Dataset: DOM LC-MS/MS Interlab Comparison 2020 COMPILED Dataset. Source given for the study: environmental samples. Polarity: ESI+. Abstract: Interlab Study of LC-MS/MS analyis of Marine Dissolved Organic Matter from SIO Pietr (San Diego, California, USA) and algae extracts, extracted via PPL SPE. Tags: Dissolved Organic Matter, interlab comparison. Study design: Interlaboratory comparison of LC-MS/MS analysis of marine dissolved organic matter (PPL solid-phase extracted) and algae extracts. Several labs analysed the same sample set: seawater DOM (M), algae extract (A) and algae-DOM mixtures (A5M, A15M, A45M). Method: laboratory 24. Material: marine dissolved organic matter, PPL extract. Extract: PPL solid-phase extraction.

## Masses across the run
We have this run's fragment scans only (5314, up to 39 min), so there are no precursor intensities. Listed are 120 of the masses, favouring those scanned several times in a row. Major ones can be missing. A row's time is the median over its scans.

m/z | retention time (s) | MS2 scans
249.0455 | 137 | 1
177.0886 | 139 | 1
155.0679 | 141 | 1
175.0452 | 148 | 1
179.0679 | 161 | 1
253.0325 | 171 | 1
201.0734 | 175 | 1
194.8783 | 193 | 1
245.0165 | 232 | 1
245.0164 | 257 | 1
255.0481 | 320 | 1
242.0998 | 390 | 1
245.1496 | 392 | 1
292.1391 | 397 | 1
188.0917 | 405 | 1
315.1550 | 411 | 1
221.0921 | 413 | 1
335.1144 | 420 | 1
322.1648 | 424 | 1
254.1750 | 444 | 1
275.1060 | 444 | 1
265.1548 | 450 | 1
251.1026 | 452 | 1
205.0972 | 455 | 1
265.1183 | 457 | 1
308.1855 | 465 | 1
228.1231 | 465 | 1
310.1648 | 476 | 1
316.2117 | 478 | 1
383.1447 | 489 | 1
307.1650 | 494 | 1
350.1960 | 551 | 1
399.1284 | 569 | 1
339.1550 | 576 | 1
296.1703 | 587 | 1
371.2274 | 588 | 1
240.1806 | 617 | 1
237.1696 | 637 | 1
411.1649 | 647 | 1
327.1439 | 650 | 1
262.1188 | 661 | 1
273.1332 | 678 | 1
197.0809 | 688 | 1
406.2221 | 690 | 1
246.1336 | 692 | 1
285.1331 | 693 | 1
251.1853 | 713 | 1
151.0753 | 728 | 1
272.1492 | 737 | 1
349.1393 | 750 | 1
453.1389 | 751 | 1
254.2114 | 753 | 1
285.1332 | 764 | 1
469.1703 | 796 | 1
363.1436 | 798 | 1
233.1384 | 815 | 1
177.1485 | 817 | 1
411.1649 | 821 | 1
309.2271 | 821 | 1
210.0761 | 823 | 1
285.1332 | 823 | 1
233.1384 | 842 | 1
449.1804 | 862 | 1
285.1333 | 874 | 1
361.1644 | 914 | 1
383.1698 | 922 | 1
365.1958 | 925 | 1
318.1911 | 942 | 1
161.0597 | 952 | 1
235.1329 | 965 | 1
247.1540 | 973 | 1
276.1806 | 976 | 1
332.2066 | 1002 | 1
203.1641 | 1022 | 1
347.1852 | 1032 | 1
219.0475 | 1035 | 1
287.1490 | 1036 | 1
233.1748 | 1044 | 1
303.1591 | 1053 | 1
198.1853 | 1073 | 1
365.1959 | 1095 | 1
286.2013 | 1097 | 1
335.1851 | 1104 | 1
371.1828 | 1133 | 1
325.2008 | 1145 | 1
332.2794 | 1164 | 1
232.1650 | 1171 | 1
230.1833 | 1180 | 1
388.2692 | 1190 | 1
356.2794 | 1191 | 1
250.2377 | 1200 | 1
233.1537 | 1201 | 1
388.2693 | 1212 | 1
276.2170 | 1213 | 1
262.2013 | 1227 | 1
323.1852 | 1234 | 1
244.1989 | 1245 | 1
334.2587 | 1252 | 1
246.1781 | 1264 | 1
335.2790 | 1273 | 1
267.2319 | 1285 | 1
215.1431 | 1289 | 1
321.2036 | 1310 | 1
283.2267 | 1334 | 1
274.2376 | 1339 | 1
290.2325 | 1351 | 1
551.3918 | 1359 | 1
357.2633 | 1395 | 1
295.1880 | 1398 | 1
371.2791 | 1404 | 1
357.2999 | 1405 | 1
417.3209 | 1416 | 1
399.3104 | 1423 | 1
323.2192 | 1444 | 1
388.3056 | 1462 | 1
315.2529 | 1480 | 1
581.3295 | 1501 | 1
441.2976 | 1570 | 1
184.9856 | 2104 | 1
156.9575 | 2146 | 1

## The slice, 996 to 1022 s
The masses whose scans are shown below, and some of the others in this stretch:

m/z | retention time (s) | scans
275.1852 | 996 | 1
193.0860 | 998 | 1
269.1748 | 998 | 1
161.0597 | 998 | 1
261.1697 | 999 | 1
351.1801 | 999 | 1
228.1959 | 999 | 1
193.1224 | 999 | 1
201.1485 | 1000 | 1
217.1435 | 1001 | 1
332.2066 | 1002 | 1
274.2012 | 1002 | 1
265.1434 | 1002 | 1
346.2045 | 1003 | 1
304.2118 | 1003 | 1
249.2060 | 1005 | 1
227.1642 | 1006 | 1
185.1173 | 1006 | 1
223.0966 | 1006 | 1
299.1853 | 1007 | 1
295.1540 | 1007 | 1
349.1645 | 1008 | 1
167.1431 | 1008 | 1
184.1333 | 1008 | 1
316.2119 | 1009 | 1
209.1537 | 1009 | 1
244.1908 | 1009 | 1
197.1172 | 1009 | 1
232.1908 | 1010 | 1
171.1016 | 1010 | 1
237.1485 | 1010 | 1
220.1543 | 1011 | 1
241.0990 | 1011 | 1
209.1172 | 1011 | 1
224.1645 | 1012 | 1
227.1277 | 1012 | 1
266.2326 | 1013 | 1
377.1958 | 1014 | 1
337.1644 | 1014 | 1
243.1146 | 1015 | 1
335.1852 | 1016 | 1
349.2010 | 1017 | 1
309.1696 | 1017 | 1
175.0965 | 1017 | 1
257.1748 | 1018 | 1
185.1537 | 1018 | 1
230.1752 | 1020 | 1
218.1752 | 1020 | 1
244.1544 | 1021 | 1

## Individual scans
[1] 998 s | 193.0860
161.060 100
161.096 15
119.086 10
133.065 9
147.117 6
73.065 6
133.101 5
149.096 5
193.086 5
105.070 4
Ion formula C11H13O3+; adduct and structure open.
Assigned peaks: 193.086: precursor | 161.060: C10H9O2+ | 149.096: C10H13O+ | 133.065: C9H9O+ | 119.086: C9H11+ | 105.070: C8H9+ | 73.065: C4H9O+

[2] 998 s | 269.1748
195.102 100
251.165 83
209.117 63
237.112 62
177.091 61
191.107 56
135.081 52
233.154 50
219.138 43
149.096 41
Ion formula C15H25O4+; adduct and structure open.
Assigned peaks: 251.165: C15H23O3+ | 233.154: C15H21O2+ | 219.138: C14H19O2+ | 209.117: C12H17O3+ | 195.102: C11H15O3+ | 191.107: C12H15O2+ | 149.096: C10H13O+ | 135.081: C9H11O+

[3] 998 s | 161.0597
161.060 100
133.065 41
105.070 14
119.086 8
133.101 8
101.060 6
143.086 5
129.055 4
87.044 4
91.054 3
Ion formula C10H9O2+; adduct and structure open.
Assigned peaks: 161.060: precursor | 133.065: C9H9O+ | 105.070: C8H9+ | 91.054: C7H7+

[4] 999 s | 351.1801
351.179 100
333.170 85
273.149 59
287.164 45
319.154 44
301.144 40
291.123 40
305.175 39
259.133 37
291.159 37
Ion C19H27O6+, likely [M+H]+ of C19H26O6; structure open.
Assigned peaks: 351.179: precursor | 333.170: C19H25O5+ | 319.154: C18H23O5+ | 305.175: C18H25O4+ | 301.144: C18H21O4+ | 291.159: C17H23O4+ | 291.123: C16H19O5+ | 287.164: C18H23O3+ | 273.149: C17H21O3+ | 259.133: C16H19O3+

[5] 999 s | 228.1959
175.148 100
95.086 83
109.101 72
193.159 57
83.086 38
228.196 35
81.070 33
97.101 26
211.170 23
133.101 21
Ion formula C13H26NO2+; adduct and structure open. Class: Fatty Acyls.
Assigned peaks: 228.196: precursor | 211.170: C13H23O2+ | 193.159: C13H21O+ | 175.148: C13H19+ | 133.101: C10H13+ | 109.101: C8H13+ | 97.101: C7H13+ | 95.086: C7H11+ | 83.086: C6H11+ | 81.070: C6H9+

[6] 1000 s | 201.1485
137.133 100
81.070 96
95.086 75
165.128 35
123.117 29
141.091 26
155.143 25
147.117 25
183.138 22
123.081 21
Ion formula C11H21O3+; adduct and structure open.
Assigned peaks: 183.138: C11H19O2+ | 165.128: C11H17O+ | 155.143: C10H19O+ | 147.117: C11H15+ | 141.091: C8H13O2+ | 137.133: C10H17+ | 123.117: C9H15+ | 123.081: C8H11O+ | 95.086: C7H11+ | 81.070: C6H9+

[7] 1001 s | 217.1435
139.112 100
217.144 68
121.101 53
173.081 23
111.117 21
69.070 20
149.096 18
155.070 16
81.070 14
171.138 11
C11H20O4, [M+H]+: 10-Methoxy-10-oxodecanoic acid or an isomer (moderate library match). OC(=O)CCCCCCCCC(=O)OC.
Assigned peaks: 217.144: precursor | 171.138: C10H19O2+ | 149.096: C10H13O+ | 139.112: C9H15O+ | 121.101: C9H13+ | 111.117: C8H15+ | 81.070: C6H9+ | 69.070: C5H9+

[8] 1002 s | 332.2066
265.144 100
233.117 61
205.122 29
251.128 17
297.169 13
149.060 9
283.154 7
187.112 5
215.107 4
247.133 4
Ion formula C16H30NO6+; adduct and structure open.
Assigned peaks: 297.169: C16H25O5+ | 283.154: C15H23O5+ | 265.144: C15H21O4+ | 251.128: C14H19O4+ | 233.117: C14H17O3+ | 215.107: C14H15O2+ | 205.122: C13H17O2+ | 187.112: C13H15O+ | 149.060: C9H9O2+

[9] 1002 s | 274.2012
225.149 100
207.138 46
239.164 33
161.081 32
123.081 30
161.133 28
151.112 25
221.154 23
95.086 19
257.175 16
Ion formula C14H28NO4+; adduct and structure open.
Assigned peaks: 257.175: C14H25O4+ | 239.164: C14H23O3+ | 225.149: C13H21O3+ | 221.154: C14H21O2+ | 207.138: C13H19O2+ | 161.133: C12H17+ | 161.081: C7H13O4+ | 123.081: C8H11O+ | 95.086: C7H11+

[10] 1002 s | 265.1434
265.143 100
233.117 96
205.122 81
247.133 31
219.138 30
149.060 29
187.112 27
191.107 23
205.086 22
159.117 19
Ion formula C15H21O4+; adduct and structure open.
Assigned peaks: 265.143: precursor | 247.133: C15H19O3+ | 233.117: C14H17O3+ | 219.138: C14H19O2+ | 205.122: C13H17O2+ | 205.086: C12H13O3+ | 191.107: C12H15O2+ | 187.112: C13H15O+ | 159.117: C12H15+ | 149.060: C9H9O2+

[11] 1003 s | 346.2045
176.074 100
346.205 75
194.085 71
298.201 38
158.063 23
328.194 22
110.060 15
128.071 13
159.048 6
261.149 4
Tentative composition C17H32NO4S+.
Assigned peaks: 346.205: precursor | 328.194: C17H30NO3S+ | 298.201: C16H28NO4+ | 194.085: C7H16NO3S+ | 176.074: C7H14NO2S+ | 159.048: C7H11O2S+ | 158.063: C7H12NOS+ | 128.071: C6H10NO2+ | 110.060: C6H8NO+

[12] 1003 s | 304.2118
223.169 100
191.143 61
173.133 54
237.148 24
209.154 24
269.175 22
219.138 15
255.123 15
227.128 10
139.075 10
Ion formula C15H30NO5+; adduct and structure open.
Assigned peaks: 269.175: C15H25O4+ | 237.148: C14H21O3+ | 227.128: C12H19O4+ | 223.169: C14H23O2+ | 219.138: C14H19O2+ | 209.154: C13H21O2+ | 191.143: C13H19O+ | 173.133: C13H17+ | 139.075: C8H11O2+

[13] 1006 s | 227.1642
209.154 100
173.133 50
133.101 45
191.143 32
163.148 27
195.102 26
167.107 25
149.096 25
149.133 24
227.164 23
Ion formula C13H23O3+; adduct and structure open.
Assigned peaks: 227.164: precursor | 209.154: C13H21O2+ | 191.143: C13H19O+ | 173.133: C13H17+ | 167.107: C10H15O2+ | 163.148: C12H19+ | 149.133: C11H17+ | 149.096: C10H13O+ | 133.101: C10H13+

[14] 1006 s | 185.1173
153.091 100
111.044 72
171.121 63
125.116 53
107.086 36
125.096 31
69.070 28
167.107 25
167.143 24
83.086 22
Ion C10H17O3+, likely [M+H]+ of C10H16O3; structure open.
Assigned peaks: 167.107: C10H15O2+ | 153.091: C9H13O2+ | 125.096: C8H13O+ | 111.044: C6H7O2+ | 107.086: C8H11+ | 83.086: C6H11+ | 69.070: C5H9+

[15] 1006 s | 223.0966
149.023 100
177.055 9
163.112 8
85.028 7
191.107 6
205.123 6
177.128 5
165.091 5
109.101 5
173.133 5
Ion formula C12H15O4+; adduct and structure open.
Assigned peaks: 177.055: C10H9O3+ | 165.091: C10H13O2+ | 149.023: C8H5O3+ | 109.101: C8H13+ | 85.028: C4H5O2+

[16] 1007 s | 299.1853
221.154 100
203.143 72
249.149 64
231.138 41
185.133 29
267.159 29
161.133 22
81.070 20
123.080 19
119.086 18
Ion formula C16H27O5+; adduct and structure open.
Assigned peaks: 267.159: C15H23O4+ | 249.149: C15H21O3+ | 231.138: C15H19O2+ | 221.154: C14H21O2+ | 203.143: C14H19O+ | 185.133: C14H17+ | 161.133: C12H17+ | 123.080: C8H11O+ | 119.086: C9H11+ | 81.070: C6H9+

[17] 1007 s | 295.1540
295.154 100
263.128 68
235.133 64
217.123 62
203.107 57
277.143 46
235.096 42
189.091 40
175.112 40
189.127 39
Ion C16H23O5+, likely [M+H]+ of C16H22O5; structure open.
Assigned peaks: 295.154: precursor | 277.143: C16H21O4+ | 263.128: C15H19O4+ | 235.133: C14H19O3+ | 235.096: C13H15O4+ | 217.123: C14H17O2+ | 203.107: C13H15O2+ | 189.127: C13H17O+ | 189.091: C12H13O2+ | 175.112: C12H15O+

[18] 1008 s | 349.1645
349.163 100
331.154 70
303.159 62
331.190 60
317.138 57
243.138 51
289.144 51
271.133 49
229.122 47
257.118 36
Ion formula C19H25O6+; adduct and structure open.
Assigned peaks: 349.163: precursor | 331.154: C19H23O5+ | 317.138: C18H21O5+ | 303.159: C18H23O4+ | 289.144: C17H21O4+ | 271.133: C17H19O3+ | 257.118: C16H17O3+ | 243.138: C16H19O2+ | 229.122: C15H17O2+

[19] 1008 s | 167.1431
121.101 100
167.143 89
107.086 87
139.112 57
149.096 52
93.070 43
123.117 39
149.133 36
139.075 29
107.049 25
Ion formula C11H19O+; adduct and structure open.
Assigned peaks: 167.143: precursor | 149.133: C11H17+ | 139.112: C9H15O+ | 123.117: C9H15+ | 121.101: C9H13+ | 107.086: C8H11+ | 93.070: C7H9+

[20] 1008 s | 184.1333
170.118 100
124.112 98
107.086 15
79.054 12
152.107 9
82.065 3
Ion formula C10H18NO2+; adduct and structure open.
Assigned peaks: 170.118: C9H16NO2+ | 152.107: C9H14NO+ | 124.112: C8H14N+ | 107.086: C8H11+ | 79.054: C6H7+

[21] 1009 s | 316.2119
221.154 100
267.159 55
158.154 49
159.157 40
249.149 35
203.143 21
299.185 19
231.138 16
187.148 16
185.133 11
Ion formula C16H30NO5+; adduct and structure open.
Assigned peaks: 299.185: C16H27O5+ | 267.159: C15H23O4+ | 249.149: C15H21O3+ | 231.138: C15H19O2+ | 221.154: C14H21O2+ | 203.143: C14H19O+ | 187.148: C14H19+ | 185.133: C14H17+ | 158.154: C9H20NO+

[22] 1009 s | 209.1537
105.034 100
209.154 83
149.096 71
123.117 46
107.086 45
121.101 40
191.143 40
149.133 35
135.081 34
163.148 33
Ion formula C13H21O2+; adduct and structure open.
Assigned peaks: 209.154: precursor | 191.143: C13H19O+ | 163.148: C12H19+ | 149.133: C11H17+ | 149.096: C10H13O+ | 135.081: C9H11O+ | 123.117: C9H15+ | 121.101: C9H13+ | 107.086: C8H11+ | 105.034: C7H5O+

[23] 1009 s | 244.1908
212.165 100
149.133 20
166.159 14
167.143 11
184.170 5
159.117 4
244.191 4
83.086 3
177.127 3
Ion C13H26NO3+, likely [M+H]+ of C13H25NO3; structure open.
Assigned peaks: 244.191: precursor | 212.165: C12H22NO2+ | 184.170: C11H22NO+ | 167.143: C11H19O+ | 166.159: C11H20N+ | 149.133: C11H17+

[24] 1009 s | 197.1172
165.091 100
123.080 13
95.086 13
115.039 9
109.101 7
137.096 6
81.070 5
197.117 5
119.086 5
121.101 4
Ion formula C11H17O3+; adduct and structure open.
Assigned peaks: 197.117: precursor | 165.091: C10H13O2+ | 137.096: C9H13O+ | 123.080: C8H11O+ | 121.101: C9H13+ | 119.086: C9H11+ | 115.039: C5H7O3+ | 109.101: C8H13+ | 95.086: C7H11+ | 81.070: C6H9+

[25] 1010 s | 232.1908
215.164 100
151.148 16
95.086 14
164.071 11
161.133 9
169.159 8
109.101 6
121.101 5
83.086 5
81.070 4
Ion formula C12H26NO3+; adduct and structure open.
Assigned peaks: 215.164: C12H23O3+ | 169.159: C11H21O+ | 161.133: C12H17+ | 151.148: C11H19+ | 121.101: C9H13+ | 109.101: C8H13+ | 95.086: C7H11+ | 83.086: C6H11+ | 81.070: C6H9+

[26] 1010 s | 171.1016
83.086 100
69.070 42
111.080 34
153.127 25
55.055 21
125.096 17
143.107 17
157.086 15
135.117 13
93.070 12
Ion formula C9H15O3+; adduct and structure open.
Assigned peaks: 157.086: C8H13O3+ | 143.107: C8H15O2+ | 125.096: C8H13O+ | 111.080: C7H11O+ | 93.070: C7H9+ | 83.086: C6H11+ | 69.070: C5H9+ | 55.055: C4H7+

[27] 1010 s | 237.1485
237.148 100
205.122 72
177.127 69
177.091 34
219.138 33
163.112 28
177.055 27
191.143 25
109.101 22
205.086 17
Ion C14H21O3+, likely [M+H]+ of C14H20O3; structure open.
Assigned peaks: 237.148: precursor | 219.138: C14H19O2+ | 205.122: C13H17O2+ | 191.143: C13H19O+ | 177.127: C12H17O+ | 177.091: C11H13O2+ | 163.112: C11H15O+ | 109.101: C8H13+

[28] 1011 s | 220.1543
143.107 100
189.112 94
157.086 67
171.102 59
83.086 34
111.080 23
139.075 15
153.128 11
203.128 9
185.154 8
Ion C10H22NO4+, likely [M+NH4]+ of C10H18O4; structure open. Class: Fatty Acyls.
Assigned peaks: 203.128: C10H19O4+ | 189.112: C9H17O4+ | 171.102: C9H15O3+ | 157.086: C8H13O3+ | 143.107: C8H15O2+ | 139.075: C8H11O2+ | 111.080: C7H11O+ | 83.086: C6H11+
Ranked candidates for C10H18O4 [M+NH4]+: Dimethyl suberate, COC(=O)CCCCCCC(=O)OC (43%) | COC(=O)CCCCCCCC(=O)O (4%) | Sebacic acid, O=C(O)CCCCCCCCC(=O)O (3%) | other (50%)

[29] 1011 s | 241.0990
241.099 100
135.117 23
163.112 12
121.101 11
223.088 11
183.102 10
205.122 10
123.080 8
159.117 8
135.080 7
Ion formula C13H18ClO2+; adduct and structure open.
Assigned peaks: 241.099: precursor | 223.088: C13H16ClO+ | 205.122: C13H17O2+ | 163.112: C11H15O+ | 159.117: C12H15+ | 135.117: C10H15+ | 135.080: C9H11O+ | 123.080: C8H11O+ | 121.101: C9H13+

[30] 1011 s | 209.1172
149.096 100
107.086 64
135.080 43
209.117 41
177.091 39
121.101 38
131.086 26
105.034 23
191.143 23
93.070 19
Ion formula C12H17O3+; adduct and structure open.
Assigned peaks: 209.117: precursor | 177.091: C11H13O2+ | 149.096: C10H13O+ | 135.080: C9H11O+ | 131.086: C10H11+ | 121.101: C9H13+ | 107.086: C8H11+ | 105.034: C7H5O+ | 93.070: C7H9+

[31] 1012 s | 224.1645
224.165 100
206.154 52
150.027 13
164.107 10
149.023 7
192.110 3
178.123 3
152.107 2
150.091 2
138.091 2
Ion formula C13H22NO2+; adduct and structure open.
Assigned peaks: 224.165: precursor | 206.154: C13H20NO+ | 178.123: C11H16NO+ | 164.107: C10H14NO+

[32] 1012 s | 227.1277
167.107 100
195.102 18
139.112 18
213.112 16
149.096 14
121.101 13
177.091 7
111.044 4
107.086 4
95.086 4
Ion formula C12H19O4+; adduct and structure open.
Assigned peaks: 213.112: C11H17O4+ | 195.102: C11H15O3+ | 177.091: C11H13O2+ | 167.107: C10H15O2+ | 149.096: C10H13O+ | 139.112: C9H15O+ | 121.101: C9H13+ | 111.044: C6H7O2+ | 107.086: C8H11+

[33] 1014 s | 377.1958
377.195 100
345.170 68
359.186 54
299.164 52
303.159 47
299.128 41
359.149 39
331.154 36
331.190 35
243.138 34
Ion C21H29O6+, likely [M+H]+ of C21H28O6; structure open.
Assigned peaks: 377.195: precursor | 359.186: C21H27O5+ | 345.170: C20H25O5+ | 331.190: C20H27O4+ | 331.154: C19H23O5+ | 303.159: C18H23O4+ | 299.164: C19H23O3+ | 299.128: C18H19O4+ | 243.138: C16H19O2+
Ranked candidates for C21H28O6 [M+H]+: picrasin B, COC1=C(C)C2CC(=O)OC3CC4C(C)CC(O)C(=O)C4(C)C(C1=O)C32C (7%) | 12alpha-Hydroxy-13,18-dehydroparain, C=C1C(O)C(O)C2C3(C)C(=O)C(OC)=CC(C)C3CC3OC(=O)CC1C32C (5%) | other (88%)

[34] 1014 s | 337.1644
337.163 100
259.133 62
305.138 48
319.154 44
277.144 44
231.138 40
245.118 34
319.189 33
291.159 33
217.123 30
Ion C18H25O6+, likely [M+H]+ of C18H24O6; structure open.
Assigned peaks: 337.163: precursor | 319.154: C18H23O5+ | 305.138: C17H21O5+ | 291.159: C17H23O4+ | 277.144: C16H21O4+ | 259.133: C16H19O3+ | 245.118: C15H17O3+ | 231.138: C15H19O2+ | 217.123: C14H17O2+

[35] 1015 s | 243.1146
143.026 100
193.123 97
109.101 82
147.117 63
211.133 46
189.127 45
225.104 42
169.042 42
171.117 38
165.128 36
Ion formula C13H20ClO2+; adduct and structure open.
Assigned peaks: 225.104: C13H18ClO+ | 193.123: C12H17O2+ | 189.127: C13H17O+ | 171.117: C13H15+ | 169.042: C9H10ClO+ | 165.128: C11H17O+ | 147.117: C11H15+ | 143.026: C7H8ClO+ | 109.101: C8H13+

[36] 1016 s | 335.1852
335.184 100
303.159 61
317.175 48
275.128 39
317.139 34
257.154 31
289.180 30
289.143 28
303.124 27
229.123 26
Ion formula C19H27O5+; adduct and structure open.
Assigned peaks: 335.184: precursor | 317.175: C19H25O4+ | 303.159: C18H23O4+ | 289.180: C18H25O3+ | 289.143: C17H21O4+ | 275.128: C16H19O4+ | 257.154: C17H21O2+ | 229.123: C15H17O2+

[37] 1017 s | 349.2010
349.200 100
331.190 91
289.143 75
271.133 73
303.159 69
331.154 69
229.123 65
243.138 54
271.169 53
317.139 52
Ion C20H29O5+, likely [M+H]+ of C20H28O5; structure open.
Assigned peaks: 349.200: precursor | 331.190: C20H27O4+ | 303.159: C18H23O4+ | 289.143: C17H21O4+ | 271.169: C18H23O2+ | 271.133: C17H19O3+ | 243.138: C16H19O2+ | 229.123: C15H17O2+

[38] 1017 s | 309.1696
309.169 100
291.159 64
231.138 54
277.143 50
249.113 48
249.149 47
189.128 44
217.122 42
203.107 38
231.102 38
Ion formula C17H25O5+; adduct and structure open.
Assigned peaks: 309.169: precursor | 291.159: C17H23O4+ | 277.143: C16H21O4+ | 249.149: C15H21O3+ | 249.113: C14H17O4+ | 231.138: C15H19O2+ | 231.102: C14H15O3+ | 217.122: C14H17O2+ | 203.107: C13H15O2+ | 189.128: C13H17O+

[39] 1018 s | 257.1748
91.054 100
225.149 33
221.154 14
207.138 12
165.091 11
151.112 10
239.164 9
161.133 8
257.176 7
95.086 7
Ion formula C14H25O4+; adduct and structure open.
Assigned peaks: 257.176: precursor | 239.164: C14H23O3+ | 225.149: C13H21O3+ | 221.154: C14H21O2+ | 207.138: C13H19O2+ | 161.133: C12H17+ | 151.112: C10H15O+ | 95.086: C7H11+ | 91.054: C7H7+

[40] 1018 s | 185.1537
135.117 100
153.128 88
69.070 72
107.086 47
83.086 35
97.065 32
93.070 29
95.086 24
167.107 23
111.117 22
Ion C11H21O2+, likely [M+H]+ of C11H20O2; structure open.
Assigned peaks: 153.128: C10H17O+ | 135.117: C10H15+ | 111.117: C8H15+ | 107.086: C8H11+ | 97.065: C6H9O+ | 95.086: C7H11+ | 93.070: C7H9+ | 83.086: C6H11+ | 69.070: C5H9+

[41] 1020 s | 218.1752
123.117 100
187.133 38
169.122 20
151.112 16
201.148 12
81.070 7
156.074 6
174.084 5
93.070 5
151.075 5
Ion formula C11H24NO3+; adduct and structure open.
Assigned peaks: 201.148: C11H21O3+ | 187.133: C10H19O3+ | 169.122: C10H17O2+ | 151.112: C10H15O+ | 123.117: C9H15+ | 93.070: C7H9+ | 81.070: C6H9+

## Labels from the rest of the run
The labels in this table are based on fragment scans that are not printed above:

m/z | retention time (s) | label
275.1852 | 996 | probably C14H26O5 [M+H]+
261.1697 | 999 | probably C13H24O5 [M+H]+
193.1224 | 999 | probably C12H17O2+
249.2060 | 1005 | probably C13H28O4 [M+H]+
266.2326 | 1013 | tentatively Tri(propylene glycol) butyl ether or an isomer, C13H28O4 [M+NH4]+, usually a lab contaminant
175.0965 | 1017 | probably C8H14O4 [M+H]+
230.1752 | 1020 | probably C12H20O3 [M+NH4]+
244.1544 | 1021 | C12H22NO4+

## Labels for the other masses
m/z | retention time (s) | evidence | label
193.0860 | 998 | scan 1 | C11H13O3+
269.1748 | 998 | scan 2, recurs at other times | C15H25O4+ (perhaps background, or a peak's tail)
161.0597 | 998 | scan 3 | C10H9O2+
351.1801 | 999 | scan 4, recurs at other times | probably C19H26O6 [M+H]+ (perhaps background, or a peak's tail)
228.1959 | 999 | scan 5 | C13H26NO2+
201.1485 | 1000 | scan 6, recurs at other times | C11H21O3+ (perhaps background, or a peak's tail)
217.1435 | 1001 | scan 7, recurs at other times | tentatively 10-Methoxy-10-oxodecanoic acid or an isomer, C11H20O4 [M+H]+, usually a lab contaminant (perhaps background, or a peak's tail)
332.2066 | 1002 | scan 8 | C16H30NO6+
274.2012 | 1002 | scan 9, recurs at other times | C14H28NO4+ (perhaps background, or a peak's tail)
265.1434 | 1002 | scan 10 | C15H21O4+
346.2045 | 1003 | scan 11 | tentatively C17H32NO4S+
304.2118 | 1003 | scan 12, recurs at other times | C15H30NO5+ (perhaps background, or a peak's tail)
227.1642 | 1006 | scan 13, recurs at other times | C13H23O3+ (perhaps background, or a peak's tail)
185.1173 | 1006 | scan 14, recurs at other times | probably C10H16O3 [M+H]+ (perhaps background, or a peak's tail)
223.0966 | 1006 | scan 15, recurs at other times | C12H15O4+ (perhaps background, or a peak's tail)
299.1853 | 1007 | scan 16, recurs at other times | C16H27O5+ (perhaps background, or a peak's tail)
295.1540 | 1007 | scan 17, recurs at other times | probably C16H22O5 [M+H]+ (perhaps background, or a peak's tail)
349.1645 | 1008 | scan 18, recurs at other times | C19H25O6+ (perhaps background, or a peak's tail)
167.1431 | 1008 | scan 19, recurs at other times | C11H19O+ (perhaps background, or a peak's tail)
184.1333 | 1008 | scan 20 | C10H18NO2+
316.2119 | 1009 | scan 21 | C16H30NO5+
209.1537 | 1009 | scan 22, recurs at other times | C13H21O2+ (perhaps background, or a peak's tail)
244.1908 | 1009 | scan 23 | probably C13H25NO3 [M+H]+
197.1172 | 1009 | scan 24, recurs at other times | C11H17O3+ (perhaps background, or a peak's tail)
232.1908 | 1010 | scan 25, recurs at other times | C12H26NO3+ (perhaps background, or a peak's tail)
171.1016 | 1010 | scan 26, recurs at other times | C9H15O3+ (perhaps background, or a peak's tail)
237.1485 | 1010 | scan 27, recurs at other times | probably C14H20O3 [M+H]+ (perhaps background, or a peak's tail)
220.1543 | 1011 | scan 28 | probably C10H18O4 [M+NH4]+
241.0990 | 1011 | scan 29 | C13H18ClO2+
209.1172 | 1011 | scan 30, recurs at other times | C12H17O3+ (perhaps background, or a peak's tail)
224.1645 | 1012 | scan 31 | C13H22NO2+
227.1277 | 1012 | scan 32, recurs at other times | C12H19O4+ (perhaps background, or a peak's tail)
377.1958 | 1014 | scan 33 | probably C21H28O6 [M+H]+
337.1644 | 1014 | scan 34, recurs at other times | probably C18H24O6 [M+H]+ (perhaps background, or a peak's tail)
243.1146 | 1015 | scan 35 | C13H20ClO2+
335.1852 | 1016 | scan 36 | C19H27O5+
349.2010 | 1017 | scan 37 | probably C20H28O5 [M+H]+
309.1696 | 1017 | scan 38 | C17H25O5+
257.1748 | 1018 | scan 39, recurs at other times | C14H25O4+ (perhaps background, or a peak's tail)
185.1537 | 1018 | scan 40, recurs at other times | probably C11H20O2 [M+H]+ (perhaps background, or a peak's tail)
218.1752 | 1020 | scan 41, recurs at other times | C11H24NO3+ (perhaps background, or a peak's tail)